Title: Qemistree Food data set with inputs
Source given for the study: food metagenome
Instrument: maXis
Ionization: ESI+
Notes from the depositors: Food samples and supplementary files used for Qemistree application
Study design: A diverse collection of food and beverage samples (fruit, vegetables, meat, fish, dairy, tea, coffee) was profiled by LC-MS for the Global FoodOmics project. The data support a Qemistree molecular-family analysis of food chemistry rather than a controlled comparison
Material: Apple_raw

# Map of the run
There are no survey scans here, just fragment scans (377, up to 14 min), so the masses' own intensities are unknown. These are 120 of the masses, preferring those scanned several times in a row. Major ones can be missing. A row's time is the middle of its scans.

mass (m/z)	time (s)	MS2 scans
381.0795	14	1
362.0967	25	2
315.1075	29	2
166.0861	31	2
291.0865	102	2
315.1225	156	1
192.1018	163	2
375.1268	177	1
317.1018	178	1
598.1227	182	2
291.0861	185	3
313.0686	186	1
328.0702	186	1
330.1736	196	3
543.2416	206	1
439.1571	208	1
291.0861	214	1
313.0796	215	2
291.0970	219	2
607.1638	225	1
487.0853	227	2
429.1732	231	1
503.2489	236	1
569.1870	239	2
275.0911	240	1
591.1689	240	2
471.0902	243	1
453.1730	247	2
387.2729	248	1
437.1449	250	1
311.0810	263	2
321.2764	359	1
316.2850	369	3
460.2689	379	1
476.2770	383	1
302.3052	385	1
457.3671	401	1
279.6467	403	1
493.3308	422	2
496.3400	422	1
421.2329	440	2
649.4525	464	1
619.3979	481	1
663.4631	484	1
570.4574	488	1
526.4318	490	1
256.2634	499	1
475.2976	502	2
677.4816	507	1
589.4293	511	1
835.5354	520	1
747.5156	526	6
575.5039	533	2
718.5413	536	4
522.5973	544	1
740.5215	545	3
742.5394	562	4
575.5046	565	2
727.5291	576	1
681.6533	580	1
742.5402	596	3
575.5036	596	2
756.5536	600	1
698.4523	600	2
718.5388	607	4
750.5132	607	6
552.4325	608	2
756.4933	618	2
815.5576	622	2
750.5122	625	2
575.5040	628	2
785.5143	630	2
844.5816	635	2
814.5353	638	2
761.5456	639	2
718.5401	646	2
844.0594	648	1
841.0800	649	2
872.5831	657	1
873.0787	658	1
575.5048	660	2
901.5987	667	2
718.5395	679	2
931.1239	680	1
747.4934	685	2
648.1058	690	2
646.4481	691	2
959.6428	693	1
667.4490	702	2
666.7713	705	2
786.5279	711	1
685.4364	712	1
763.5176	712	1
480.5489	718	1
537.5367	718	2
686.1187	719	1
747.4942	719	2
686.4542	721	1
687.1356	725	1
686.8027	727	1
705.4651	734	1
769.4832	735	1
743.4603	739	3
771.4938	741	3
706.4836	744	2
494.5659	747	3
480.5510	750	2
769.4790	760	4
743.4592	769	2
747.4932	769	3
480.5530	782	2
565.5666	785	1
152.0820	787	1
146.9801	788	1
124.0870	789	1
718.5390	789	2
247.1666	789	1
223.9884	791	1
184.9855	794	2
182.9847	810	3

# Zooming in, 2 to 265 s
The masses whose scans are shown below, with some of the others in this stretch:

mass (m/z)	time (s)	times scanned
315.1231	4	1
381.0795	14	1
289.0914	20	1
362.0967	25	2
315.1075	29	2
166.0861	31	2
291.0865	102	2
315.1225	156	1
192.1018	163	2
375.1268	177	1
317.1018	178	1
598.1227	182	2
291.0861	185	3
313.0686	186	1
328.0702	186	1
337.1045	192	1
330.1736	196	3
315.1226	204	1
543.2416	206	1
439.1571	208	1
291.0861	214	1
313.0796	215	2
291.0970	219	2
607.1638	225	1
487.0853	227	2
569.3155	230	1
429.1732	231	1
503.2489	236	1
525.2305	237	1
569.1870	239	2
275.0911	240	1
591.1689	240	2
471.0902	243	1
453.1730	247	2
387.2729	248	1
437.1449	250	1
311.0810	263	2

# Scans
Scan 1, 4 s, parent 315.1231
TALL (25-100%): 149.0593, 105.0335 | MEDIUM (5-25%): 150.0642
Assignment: Likely Diethylene glycol dibenzoate, O=C(OCCOCCOC(=O)c1ccccc1)c1ccccc1 or a close isomer (C18H18O5, [M+H]+). Estimated probability 0.89.
Structure candidates for C18H18O5 [M+H]+, most likely first: Diethylene glycol dibenzoate, O=C(OCCOCCOC(=O)c1ccccc1)c1ccccc1, p=42%; none of these, p=58%
Assigned peaks: 149.0593: C9H9O2+; 105.0335: C7H5O+

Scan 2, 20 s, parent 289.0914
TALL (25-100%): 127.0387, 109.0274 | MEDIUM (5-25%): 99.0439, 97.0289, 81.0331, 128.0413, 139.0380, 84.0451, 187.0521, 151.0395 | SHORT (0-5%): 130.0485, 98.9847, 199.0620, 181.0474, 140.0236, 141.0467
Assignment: Losses from the precursor: C6H10O5 to 127.0387, C6H12O6 to 109.0274. By mass alone: 97.0289 C5H5O2+, 84.0451 C4H6NO+. Formula: undetermined. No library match.

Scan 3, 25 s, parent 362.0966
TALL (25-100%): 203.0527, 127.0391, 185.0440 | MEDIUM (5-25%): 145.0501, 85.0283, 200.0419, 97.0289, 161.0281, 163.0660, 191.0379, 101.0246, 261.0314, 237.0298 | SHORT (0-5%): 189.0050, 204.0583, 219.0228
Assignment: By mass alone: 97.0289 C5H5O2+, 85.0283 C4H5O2+. Formula: undetermined. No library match.

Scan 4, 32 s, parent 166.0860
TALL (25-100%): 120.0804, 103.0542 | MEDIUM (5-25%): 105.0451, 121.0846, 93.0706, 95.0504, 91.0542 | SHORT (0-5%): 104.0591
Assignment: [M+H]+, C9H11NO2, NC(Cc1ccccc1)C(=O)O, Phenylalanine [level 2].
Assigned peaks: 120.0804: C8H10N+ phenylalanine immonium; 103.0542: C8H7+; 93.0706: C7H9+ (*Cc1ccccc1); 91.0542: C7H7+ benzyl/tropylium

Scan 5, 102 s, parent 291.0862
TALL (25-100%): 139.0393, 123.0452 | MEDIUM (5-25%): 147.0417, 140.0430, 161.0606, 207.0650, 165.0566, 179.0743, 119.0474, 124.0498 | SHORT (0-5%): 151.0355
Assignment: Ion formula probably C15H15O6+. The call may need more than this one scan. Estimated probability 0.56.
Structure candidates for C15H14O6 [M+H]+, most likely first: epicatechin, Oc1cc(O)c2c(c1)OC(c1ccc(O)c(O)c1)C(O)C2, p=33%; none of these, p=67%
Assigned peaks: 207.0650: C11H11O4+; 161.0606: C10H9O2+; 139.0393: C7H7O3+

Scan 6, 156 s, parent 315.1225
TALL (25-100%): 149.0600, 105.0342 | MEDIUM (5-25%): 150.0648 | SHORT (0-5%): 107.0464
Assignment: Likely Diethylene glycol dibenzoate, O=C(OCCOCCOC(=O)c1ccccc1)c1ccccc1 or a close isomer (C18H18O5, [M+H]+). Estimated probability 0.89.
Structure candidates for C18H18O5 [M+H]+, most likely first: Diethylene glycol dibenzoate, O=C(OCCOCCOC(=O)c1ccccc1)c1ccccc1, p=42%; none of these, p=58%
Assigned peaks: 149.0600: C9H9O2+; 105.0342: C7H5O+

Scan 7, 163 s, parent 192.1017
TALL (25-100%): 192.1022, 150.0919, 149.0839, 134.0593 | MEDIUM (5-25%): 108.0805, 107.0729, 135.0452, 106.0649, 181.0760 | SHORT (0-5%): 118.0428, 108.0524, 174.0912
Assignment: The ion is C11H14NO2+. Estimated probability 1.00. Class: Pyridines and derivatives.
Assigned peaks: 192.1022: C11H14NO2+ (precursor); 174.0912: C11H12NO+; 150.0919: C9H12NO+; 149.0839: C9H11NO+•; 134.0593: C8H8NO+; 108.0805: C7H10N+; 107.0729: C7H9N+•; 106.0649: C7H8N+

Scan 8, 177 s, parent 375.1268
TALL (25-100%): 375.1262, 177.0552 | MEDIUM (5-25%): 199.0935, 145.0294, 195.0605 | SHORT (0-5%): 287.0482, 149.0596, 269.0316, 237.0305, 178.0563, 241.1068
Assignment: Likely formula C14H24O10 ([M+Na]+, ion C14H24NaO10+). Estimated probability 0.80.
Assigned peaks: 375.1262: C14H24NaO10+ (precursor); 241.1068: C12H17O5+; 199.0935: C8H16NaO4+; 177.0552: C10H9O3+; 149.0596: C9H9O2+

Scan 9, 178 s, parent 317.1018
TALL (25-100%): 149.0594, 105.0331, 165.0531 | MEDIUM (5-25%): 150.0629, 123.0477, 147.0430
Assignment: Ion formula probably C17H17O6+. The call may need more than this one scan. Estimated probability 0.68.
Assigned peaks: 149.0594: C9H9O2+; 105.0331: C7H5O+

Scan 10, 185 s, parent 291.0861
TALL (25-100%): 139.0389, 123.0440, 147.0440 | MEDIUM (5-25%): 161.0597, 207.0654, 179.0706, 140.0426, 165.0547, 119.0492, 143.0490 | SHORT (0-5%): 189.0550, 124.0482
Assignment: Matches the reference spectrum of epicatechin. Formula C15H14O6, ion [M+H]+, structure Oc1cc(O)c2c(c1)OC(c1ccc(O)c(O)c1)C(O)C2. Ambiguous: 3`,4,4`,5,7-Pentahydroxyflavan (Oc1cc(O)c2c(c1)OC(c1ccc(O)c(O)c1)CC2O) fits too. (Phenylpropanoids and polyketides > Flavonoids).
Assigned peaks: 207.0654: C11H11O4+; 189.0550: C11H9O3+; 179.0706: C10H11O3+; 165.0547: C9H9O3+; 161.0597: C10H9O2+; 147.0440: C9H7O2+; 143.0490: C10H7O+; 139.0389: C7H7O3+; 123.0440: C7H7O2+; 119.0492: C8H7O+

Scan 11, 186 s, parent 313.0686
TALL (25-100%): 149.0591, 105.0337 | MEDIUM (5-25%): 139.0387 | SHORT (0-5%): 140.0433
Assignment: Elutes with scan 10, and the two masses fit one molecule, C15H14O6, as [M+H]+ there and [M+Na]+ here. Likely epicatechin, Oc1cc(O)c2c(c1)OC(c1ccc(O)c(O)c1)C(O)C2 (C15H14O6, [M+Na]+). Estimated probability 0.78. Class: Flavonoids. Another ion of the same compound would help confirm this.
Assigned peaks: 149.0591: C9H9O2+; 139.0387: C7H7O3+; 105.0337: C7H5O+

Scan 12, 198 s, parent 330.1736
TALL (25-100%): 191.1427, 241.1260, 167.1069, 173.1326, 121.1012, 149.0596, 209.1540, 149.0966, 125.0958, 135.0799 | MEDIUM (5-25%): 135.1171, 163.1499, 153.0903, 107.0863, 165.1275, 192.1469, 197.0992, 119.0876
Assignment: The ion is C16H28NO4S+. Estimated probability 1.00.
Assigned peaks: 241.1260: C13H21O2S+; 209.1540: C13H21O2+; 197.0992: C11H17OS+; 191.1427: C13H19O+; 173.1326: C13H17+; 167.1069: C10H15O2+; 165.1275: C11H17O+; 153.0903: C9H13O2+; 149.0966: C10H13O+; 149.0596: C9H9O2+; 135.1171: C10H15+; 135.0799: C9H11O+; 125.0958: C8H13O+; 121.1012: C9H13+; 107.0863: C8H11+

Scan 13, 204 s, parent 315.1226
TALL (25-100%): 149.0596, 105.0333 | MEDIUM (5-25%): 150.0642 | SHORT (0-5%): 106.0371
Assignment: Likely Diethylene glycol dibenzoate, O=C(OCCOCCOC(=O)c1ccccc1)c1ccccc1 or a close isomer (C18H18O5, [M+H]+). Estimated probability 0.89.
Structure candidates for C18H18O5 [M+H]+, most likely first: Diethylene glycol dibenzoate, O=C(OCCOCCOC(=O)c1ccccc1)c1ccccc1, p=42%; none of these, p=58%
Assigned peaks: 149.0596: C9H9O2+; 105.0333: C7H5O+

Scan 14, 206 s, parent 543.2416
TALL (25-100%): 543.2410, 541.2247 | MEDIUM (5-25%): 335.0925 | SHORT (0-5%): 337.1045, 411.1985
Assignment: Likely formula C24H40O12 ([M+Na]+, ion C24H40NaO12+).

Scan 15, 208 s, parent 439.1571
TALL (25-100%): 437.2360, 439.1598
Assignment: Ion formula probably C19H28NaO10+. A better scan would help confirm this. Much of the strong signal is not assigned to this ion.

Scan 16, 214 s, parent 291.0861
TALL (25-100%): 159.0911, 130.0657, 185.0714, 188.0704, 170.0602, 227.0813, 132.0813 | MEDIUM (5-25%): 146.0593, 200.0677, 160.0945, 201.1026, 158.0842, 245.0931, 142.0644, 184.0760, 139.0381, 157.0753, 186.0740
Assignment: Reads as calcium adduct ion (CaC9H19N2O6+). Estimated probability 0.54.

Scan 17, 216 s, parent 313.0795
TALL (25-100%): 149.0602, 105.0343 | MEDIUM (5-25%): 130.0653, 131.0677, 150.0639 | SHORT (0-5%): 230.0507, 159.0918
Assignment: Tentatively Malonyltryptophan, O=C(O)CC(=O)NC(Cc1c[nH]c2ccccc12)C(=O)O (C14H14N2O5, [M+Na]+). Estimated probability 0.63. Class: Carboxylic acids and derivatives. Another ion of the same compound would help confirm this.
Assigned peaks: 159.0918: C10H11N2+; 149.0602: C9H9O2+; 130.0653: C9H8N+; 105.0343: C7H5O+

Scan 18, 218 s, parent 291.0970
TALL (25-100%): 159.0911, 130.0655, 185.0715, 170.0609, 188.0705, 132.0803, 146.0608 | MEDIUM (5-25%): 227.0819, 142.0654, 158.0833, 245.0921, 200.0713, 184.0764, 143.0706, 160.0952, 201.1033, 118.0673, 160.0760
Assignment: Elutes with scan 17, and together they fit one molecule, C14H14N2O5, as [M+Na]+ there and [M+H]+ here. Tentatively Malonyltryptophan, O=C(O)CC(=O)NC(Cc1c[nH]c2ccccc12)C(=O)O (C14H14N2O5, [M+H]+). Estimated probability 0.66. Class: Carboxylic acids and derivatives.
Structure candidates for C14H14N2O5 [M+H]+, most likely first: Malonyltryptophan, O=C(O)CC(=O)NC(Cc1c[nH]c2ccccc12)C(=O)O, p=66%; none of these, p=34%
Assigned peaks: 245.0921: C13H13N2O3+; 227.0819: C13H11N2O2+; 201.1033: C12H13N2O+; 200.0713: C12H10NO2+; 188.0705: C11H10NO2+; 185.0715: C11H9N2O+; 184.0764: C12H10NO+; 170.0609: C11H8NO+; 160.0760: C10H10NO+; 159.0911: C10H11N2+; 158.0833: C10H10N2+•; 146.0608: C9H8NO+; 143.0706: C7H11O3+; 142.0654: C10H8N+; 132.0803: C9H10N+; 130.0655: C9H8N+

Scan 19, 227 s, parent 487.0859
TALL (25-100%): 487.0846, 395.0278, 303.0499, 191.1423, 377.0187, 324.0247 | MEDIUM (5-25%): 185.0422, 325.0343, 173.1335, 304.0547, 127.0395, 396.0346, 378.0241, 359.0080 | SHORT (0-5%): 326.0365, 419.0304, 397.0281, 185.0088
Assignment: The ion is C21H20NaO12+. Estimated probability 1.00. Class: Flavonoids.
Assigned peaks: 487.0846: C21H20NaO12+ (precursor); 396.0346: C16H12O12+•; 325.0343: C17H9O7+; 324.0247: C15H9NaO7+•; 303.0499: C15H11O7+; 185.0422: C6H10NaO5+; 185.0088: C7H5O6+; 173.1335: C13H17+; 127.0395: C6H7O3+

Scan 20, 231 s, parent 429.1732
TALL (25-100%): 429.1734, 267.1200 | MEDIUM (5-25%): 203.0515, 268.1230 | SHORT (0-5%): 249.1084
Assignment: Likely formula C18H30O10 ([M+Na]+, ion C18H30NaO10+). Estimated probability 0.99.
Structure candidates for C18H30O10 [M+Na]+, most likely first: CC(CC=CCC(C)C(CC(=O)O)OC1OC(CO)C(O)C(O)C1O)C(=O)O, p=10%; none of these, p=90%
Assigned peaks: 429.1734: C18H30NaO10+ (precursor); 267.1200: C12H20NaO5+; 249.1084: C12H18NaO4+; 203.0515: C6H12NaO6+

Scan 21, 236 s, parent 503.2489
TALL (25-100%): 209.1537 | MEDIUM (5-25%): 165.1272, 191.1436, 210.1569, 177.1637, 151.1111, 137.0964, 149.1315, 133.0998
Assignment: Tentatively CC1=C(C=CC(C)OC2OC(COC3OCC(O)C(O)C3O)C(O)C(O)C2O)C(C)(C)CC(=O)C1 or a related isomer (C24H38O11, [M+H]+). Estimated probability 0.51. Class: Fatty Acyls.
Structure candidates for C24H38O11 [M+H]+, most likely first: CC1=C(C=CC(C)OC2OC(COC3OCC(O)C(O)C3O)C(O)C(O)C2O)C(C)(C)CC(=O)C1, p=25%; CC1=CC(=O)CC(C)(C)C1C=CC(C)OC1OC(COC2OC(CO)C(O)C2O)C(O)C(O)C1O, p=7%; CC1=C(C=CC(C)OC2OC(CO)C(O)C(O)C2OC2OCC(O)(CO)C2O)C(C)(C)CC(=O)C1, p=5%; 3-Oxo-alpha-ionol 9-[apiosyl-(1->6)-glucoside], CC1=CC(=O)CC(C)(C)C1C=CC(C)OC1OC(COC2OCC(O)(CO)C2O)C(O)C(O)C1O, p=3%; none of these, p=60%
Assigned peaks: 209.1537: C13H21O2+; 191.1436: C13H19O+; 177.1637: C13H21+; 165.1272: C11H17O+; 151.1111: C10H15O+; 137.0964: C9H13O+

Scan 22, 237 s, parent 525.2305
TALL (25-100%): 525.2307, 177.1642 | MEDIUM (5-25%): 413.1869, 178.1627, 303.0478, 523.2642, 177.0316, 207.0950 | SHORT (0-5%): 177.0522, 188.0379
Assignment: Elutes with scan 21, and together they fit one molecule, C24H38O11, as [M+H]+ there and [M+Na]+ here. The ion is then C24H38NaO11+.
Assigned peaks: 525.2307: C24H38NaO11+ (precursor); 177.1642: C13H21+; 177.0522: C8H10NaO3+

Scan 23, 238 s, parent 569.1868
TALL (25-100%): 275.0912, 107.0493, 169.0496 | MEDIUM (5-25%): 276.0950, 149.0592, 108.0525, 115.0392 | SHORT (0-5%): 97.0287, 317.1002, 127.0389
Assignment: Likely formula C26H32O14 ([M+H]+, ion C26H33O14+). Estimated probability 1.00. Class: Flavonoids.
Assigned peaks: 317.1002: C17H17O6+; 275.0912: C15H15O5+; 169.0496: C8H9O4+; 149.0592: C9H9O2+; 127.0389: C6H7O3+; 115.0392: C5H7O3+; 107.0493: C7H7O+; 97.0287: C5H5O2+

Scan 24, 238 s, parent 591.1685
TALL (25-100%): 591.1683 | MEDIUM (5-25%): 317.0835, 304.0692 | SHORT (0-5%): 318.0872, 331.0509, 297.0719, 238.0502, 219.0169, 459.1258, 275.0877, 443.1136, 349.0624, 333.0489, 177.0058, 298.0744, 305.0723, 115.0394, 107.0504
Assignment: Appears at about the same time as scan 23, and together they fit one molecule, C26H32O14, as [M+H]+ there and [M+Na]+ here. That would make the ion C26H32NaO14+.
Structure candidates for C26H32O14 [M+Na]+, most likely first: O=C(CCc1ccc(O)cc1)c1c(O)cc(O)cc1OC1OC(COC2OCC(O)C(O)C2O)C(O)C(O)C1O, p=8%; Phloretin xylosyl-galactoside, O=C(CCc1ccc(O)cc1)c1c(O)cc(O)cc1OC1OC(CO)C(O)C(O)C1OC1OC(CO)C(O)C1O, p=4%; none of these, p=88%
Assigned peaks: 591.1683: C26H32NaO14+ (precursor); 459.1258: C21H24NaO10+; 443.1136: C17H24NaO12+; 349.0624: C9H17O14+; 331.0509: C9H15O13+; 317.0835: C11H18NaO9+; 304.0692: C17H13NaO4+•; 297.0719: C15H14NaO5+; 275.0877: C13H16NaO5+; 115.0394: C5H7O3+

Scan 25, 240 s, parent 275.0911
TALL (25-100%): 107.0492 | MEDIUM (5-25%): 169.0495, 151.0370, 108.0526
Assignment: Best structure, with high confidence: phloretin, O=C(CCc1ccc(O)cc1)c1c(O)cc(O)cc1O (C15H14O5, [M+H]+). Estimated probability 0.93.
Structure candidates for C15H14O5 [M+H]+, most likely first: phloretin, O=C(CCc1ccc(O)cc1)c1c(O)cc(O)cc1O, p=93%; none of these, p=7%
Assigned peaks: 169.0495: C8H9O4+ (*CC(=O)c1c(O)cc(O)cc1O); 107.0492: C7H7O+ hydroxybenzyl

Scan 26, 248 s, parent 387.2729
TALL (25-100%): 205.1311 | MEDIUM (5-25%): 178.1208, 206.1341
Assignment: The ion is C20H36N4NaO2+. Estimated probability 0.98.
Assigned peaks: 205.1311: C10H18N2NaO+; 178.1208: C9H17NNaO+

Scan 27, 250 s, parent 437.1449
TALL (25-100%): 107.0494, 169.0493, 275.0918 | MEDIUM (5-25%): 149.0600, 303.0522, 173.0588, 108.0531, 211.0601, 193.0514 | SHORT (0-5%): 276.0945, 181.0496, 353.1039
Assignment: C21H24O10, seen as [M+H]+. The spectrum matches Phloridzin, O=C(CCc1ccc(O)cc1)c1c(O)cc(O)cc1OC1OC(CO)C(O)C(O)C1O (MSI level 2). Regioisomers cannot be ruled out by MS2.
Assigned peaks: 353.1039: C20H17O6+; 275.0918: C15H15O5+; 211.0601: C10H11O5+; 181.0496: C9H9O4+; 173.0588: C11H9O2+; 169.0493: C8H9O4+; 149.0600: C9H9O2+; 107.0494: C7H7O+

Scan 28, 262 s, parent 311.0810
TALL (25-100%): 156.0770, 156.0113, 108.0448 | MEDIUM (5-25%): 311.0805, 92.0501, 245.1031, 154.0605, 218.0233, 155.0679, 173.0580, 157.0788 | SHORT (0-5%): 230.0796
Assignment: Likely Sulfadimethoxine, COc1cc(NS(=O)(=O)c2ccc(N)cc2)nc(OC)n1 (C12H14N4O4S, [M+H]+). Estimated probability 0.79. Class: Benzene and substituted derivatives.
Structure candidates for C12H14N4O4S [M+H]+, most likely first: Sulfadimethoxine, COc1cc(NS(=O)(=O)c2ccc(N)cc2)nc(OC)n1, p=79%; sulphamoprine, COc1cc(OC)nc(NS(=O)(=O)c2ccc(N)cc2)n1, p=9%; Sulfadoxine, COc1ncnc(NS(=O)(=O)c2ccc(N)cc2)c1OC, p=5%; none of these, p=7%
Assigned peaks: 311.0805: C12H15N4O4S+ (precursor); 245.1031: C12H13N4O2+; 218.0233: C6H8N3O4S+ (*S(=O)(=O)Nc1cc(OC)nc(OC)n1); 156.0770: C6H10N3O2+ (*Nc1cc(OC)nc(OC)n1); 156.0113: C6H6NO2S+ (*S(=O)(=O)c1ccc(N)cc1); 154.0605: C6H8N3O2+ (*Nc1cc(OC)nc(OC)n1); 108.0448: C6H6NO+; 92.0501: C6H6N+ (*c1ccc(N)cc1)

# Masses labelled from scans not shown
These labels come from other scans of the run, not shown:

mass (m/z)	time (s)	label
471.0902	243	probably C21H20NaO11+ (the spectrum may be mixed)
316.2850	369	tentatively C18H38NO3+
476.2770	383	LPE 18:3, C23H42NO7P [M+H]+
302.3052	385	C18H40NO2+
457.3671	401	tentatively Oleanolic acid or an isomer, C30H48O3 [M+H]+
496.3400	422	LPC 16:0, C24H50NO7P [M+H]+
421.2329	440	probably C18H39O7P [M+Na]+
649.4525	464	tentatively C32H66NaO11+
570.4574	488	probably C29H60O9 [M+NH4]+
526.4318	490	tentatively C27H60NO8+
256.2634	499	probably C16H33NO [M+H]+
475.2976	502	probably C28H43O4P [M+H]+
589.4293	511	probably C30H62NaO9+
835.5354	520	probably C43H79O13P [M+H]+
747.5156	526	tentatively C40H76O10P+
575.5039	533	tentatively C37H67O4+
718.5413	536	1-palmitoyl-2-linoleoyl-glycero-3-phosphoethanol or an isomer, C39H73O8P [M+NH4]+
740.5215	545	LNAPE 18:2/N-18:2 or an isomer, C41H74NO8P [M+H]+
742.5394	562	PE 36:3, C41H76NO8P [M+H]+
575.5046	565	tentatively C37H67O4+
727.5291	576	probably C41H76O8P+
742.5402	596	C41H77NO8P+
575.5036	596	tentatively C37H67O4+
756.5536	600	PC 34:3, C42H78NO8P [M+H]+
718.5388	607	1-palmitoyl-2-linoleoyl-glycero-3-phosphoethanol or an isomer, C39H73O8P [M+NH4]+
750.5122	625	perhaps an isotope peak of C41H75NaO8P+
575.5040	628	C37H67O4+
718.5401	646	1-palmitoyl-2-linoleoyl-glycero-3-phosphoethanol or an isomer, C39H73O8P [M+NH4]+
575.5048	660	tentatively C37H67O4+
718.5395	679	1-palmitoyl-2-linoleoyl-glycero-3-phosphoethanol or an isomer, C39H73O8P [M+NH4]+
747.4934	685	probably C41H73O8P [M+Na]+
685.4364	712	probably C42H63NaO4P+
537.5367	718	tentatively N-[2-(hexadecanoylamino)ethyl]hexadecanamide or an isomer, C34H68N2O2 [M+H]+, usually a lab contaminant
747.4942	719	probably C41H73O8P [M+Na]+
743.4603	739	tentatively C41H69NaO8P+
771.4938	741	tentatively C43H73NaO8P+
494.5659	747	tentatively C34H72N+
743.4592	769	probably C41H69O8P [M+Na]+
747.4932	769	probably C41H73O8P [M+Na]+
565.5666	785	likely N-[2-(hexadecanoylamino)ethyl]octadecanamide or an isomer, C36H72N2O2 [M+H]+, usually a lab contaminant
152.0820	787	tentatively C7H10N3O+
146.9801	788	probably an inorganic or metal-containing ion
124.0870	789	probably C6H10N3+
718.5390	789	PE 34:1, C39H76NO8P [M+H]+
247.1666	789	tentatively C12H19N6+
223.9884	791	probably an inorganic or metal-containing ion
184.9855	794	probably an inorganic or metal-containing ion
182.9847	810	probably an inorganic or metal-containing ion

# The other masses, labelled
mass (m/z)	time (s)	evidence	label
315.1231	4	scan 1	likely Diethylene glycol dibenzoate or an isomer, C18H18O5 [M+H]+, usually a lab contaminant
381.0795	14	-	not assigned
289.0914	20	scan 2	not assigned
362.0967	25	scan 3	not assigned
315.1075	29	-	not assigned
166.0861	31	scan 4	putatively Phenylalanine, C9H11NO2 [M+H]+
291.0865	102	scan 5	tentatively C15H15O6+
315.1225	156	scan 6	likely Diethylene glycol dibenzoate or an isomer, C18H18O5 [M+H]+, usually a lab contaminant
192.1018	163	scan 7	C11H14NO2+
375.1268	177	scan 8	probably C14H24O10 [M+Na]+
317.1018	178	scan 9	tentatively C17H17O6+
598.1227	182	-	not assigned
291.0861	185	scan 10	putatively epicatechin or an isomer, C15H14O6 [M+H]+
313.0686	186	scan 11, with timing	probably [M+Na]+ of the molecule that gives 291.0861 (putatively epicatechin or an isomer)
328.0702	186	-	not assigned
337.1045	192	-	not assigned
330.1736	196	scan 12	C16H28NO4S+
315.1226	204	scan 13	likely Diethylene glycol dibenzoate or an isomer, C18H18O5 [M+H]+, usually a lab contaminant
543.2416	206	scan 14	probably C24H40O12 [M+Na]+
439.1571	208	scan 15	tentatively C19H28NaO10+ (the spectrum may be mixed)
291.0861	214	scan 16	probably a calcium adduct ion
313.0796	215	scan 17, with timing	probably [M+Na]+ of the molecule that gives 291.0970 (tentatively Malonyltryptophan)
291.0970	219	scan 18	tentatively Malonyltryptophan, C14H14N2O5 [M+H]+
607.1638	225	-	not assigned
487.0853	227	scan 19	C21H20NaO12+
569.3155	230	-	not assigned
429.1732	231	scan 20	probably C18H30O10 [M+Na]+
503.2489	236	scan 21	tentatively CC1=C(C=CC(C)OC2OC(COC3OCC(O)C(O)C3O)C(O)C(O)C2O)C(C)(C)CC(=O)C1 or an isomer, C24H38O11 [M+H]+
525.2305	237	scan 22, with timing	probably [M+Na]+ of the molecule that gives 503.2489 (C24H38O11)
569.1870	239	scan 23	probably C26H32O14 [M+H]+
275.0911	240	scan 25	phloretin, C15H14O5 [M+H]+
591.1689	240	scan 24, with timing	probably [M+Na]+ of the molecule that gives 569.1870 (C26H32O14)
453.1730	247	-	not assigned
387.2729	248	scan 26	C20H36N4NaO2+
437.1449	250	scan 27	putatively Phloridzin or an isomer, C21H24O10 [M+H]+
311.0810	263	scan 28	likely Sulfadimethoxine, C12H14N4O4S [M+H]+, often an added standard
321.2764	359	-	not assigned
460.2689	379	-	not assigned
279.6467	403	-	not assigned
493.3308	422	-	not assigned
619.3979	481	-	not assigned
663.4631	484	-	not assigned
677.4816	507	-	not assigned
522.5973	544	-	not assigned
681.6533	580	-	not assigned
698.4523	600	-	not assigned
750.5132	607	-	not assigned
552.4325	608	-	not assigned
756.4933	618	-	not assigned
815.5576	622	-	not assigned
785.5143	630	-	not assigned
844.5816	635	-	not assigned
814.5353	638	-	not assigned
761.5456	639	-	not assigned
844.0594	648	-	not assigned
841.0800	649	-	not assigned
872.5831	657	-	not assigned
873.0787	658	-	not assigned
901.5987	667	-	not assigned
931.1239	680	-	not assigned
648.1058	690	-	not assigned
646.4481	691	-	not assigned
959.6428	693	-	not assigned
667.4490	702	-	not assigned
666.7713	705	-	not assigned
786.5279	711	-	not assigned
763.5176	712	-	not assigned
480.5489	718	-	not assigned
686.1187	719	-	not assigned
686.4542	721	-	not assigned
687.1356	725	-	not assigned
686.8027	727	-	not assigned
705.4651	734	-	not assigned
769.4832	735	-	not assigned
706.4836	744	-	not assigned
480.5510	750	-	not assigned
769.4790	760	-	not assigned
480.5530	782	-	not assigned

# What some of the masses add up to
- At 185 s, 2 masses probably come from one molecule, putatively epicatechin or an isomer (C15H14O6): 291.0861 [M+H]+ and 313.0686 [M+Na]+.
- At 219 s, 2 masses probably come from one molecule, tentatively Malonyltryptophan (C14H14N2O5): 291.0970 [M+H]+ and 313.0796 [M+Na]+.
- At 236 s, 2 masses probably come from one molecule, tentatively CC1=C(C=CC(C)OC2OC(COC3OCC(O)C(O)C3O)C(O)C(O)C2O)C(C)(C)CC(=O)C1 or an isomer (C24H38O11): 503.2489 [M+H]+ and 525.2305 [M+Na]+.
- At 239 s, 2 masses probably come from one molecule, C26H32O14: 569.1870 [M+H]+ and 591.1689 [M+Na]+.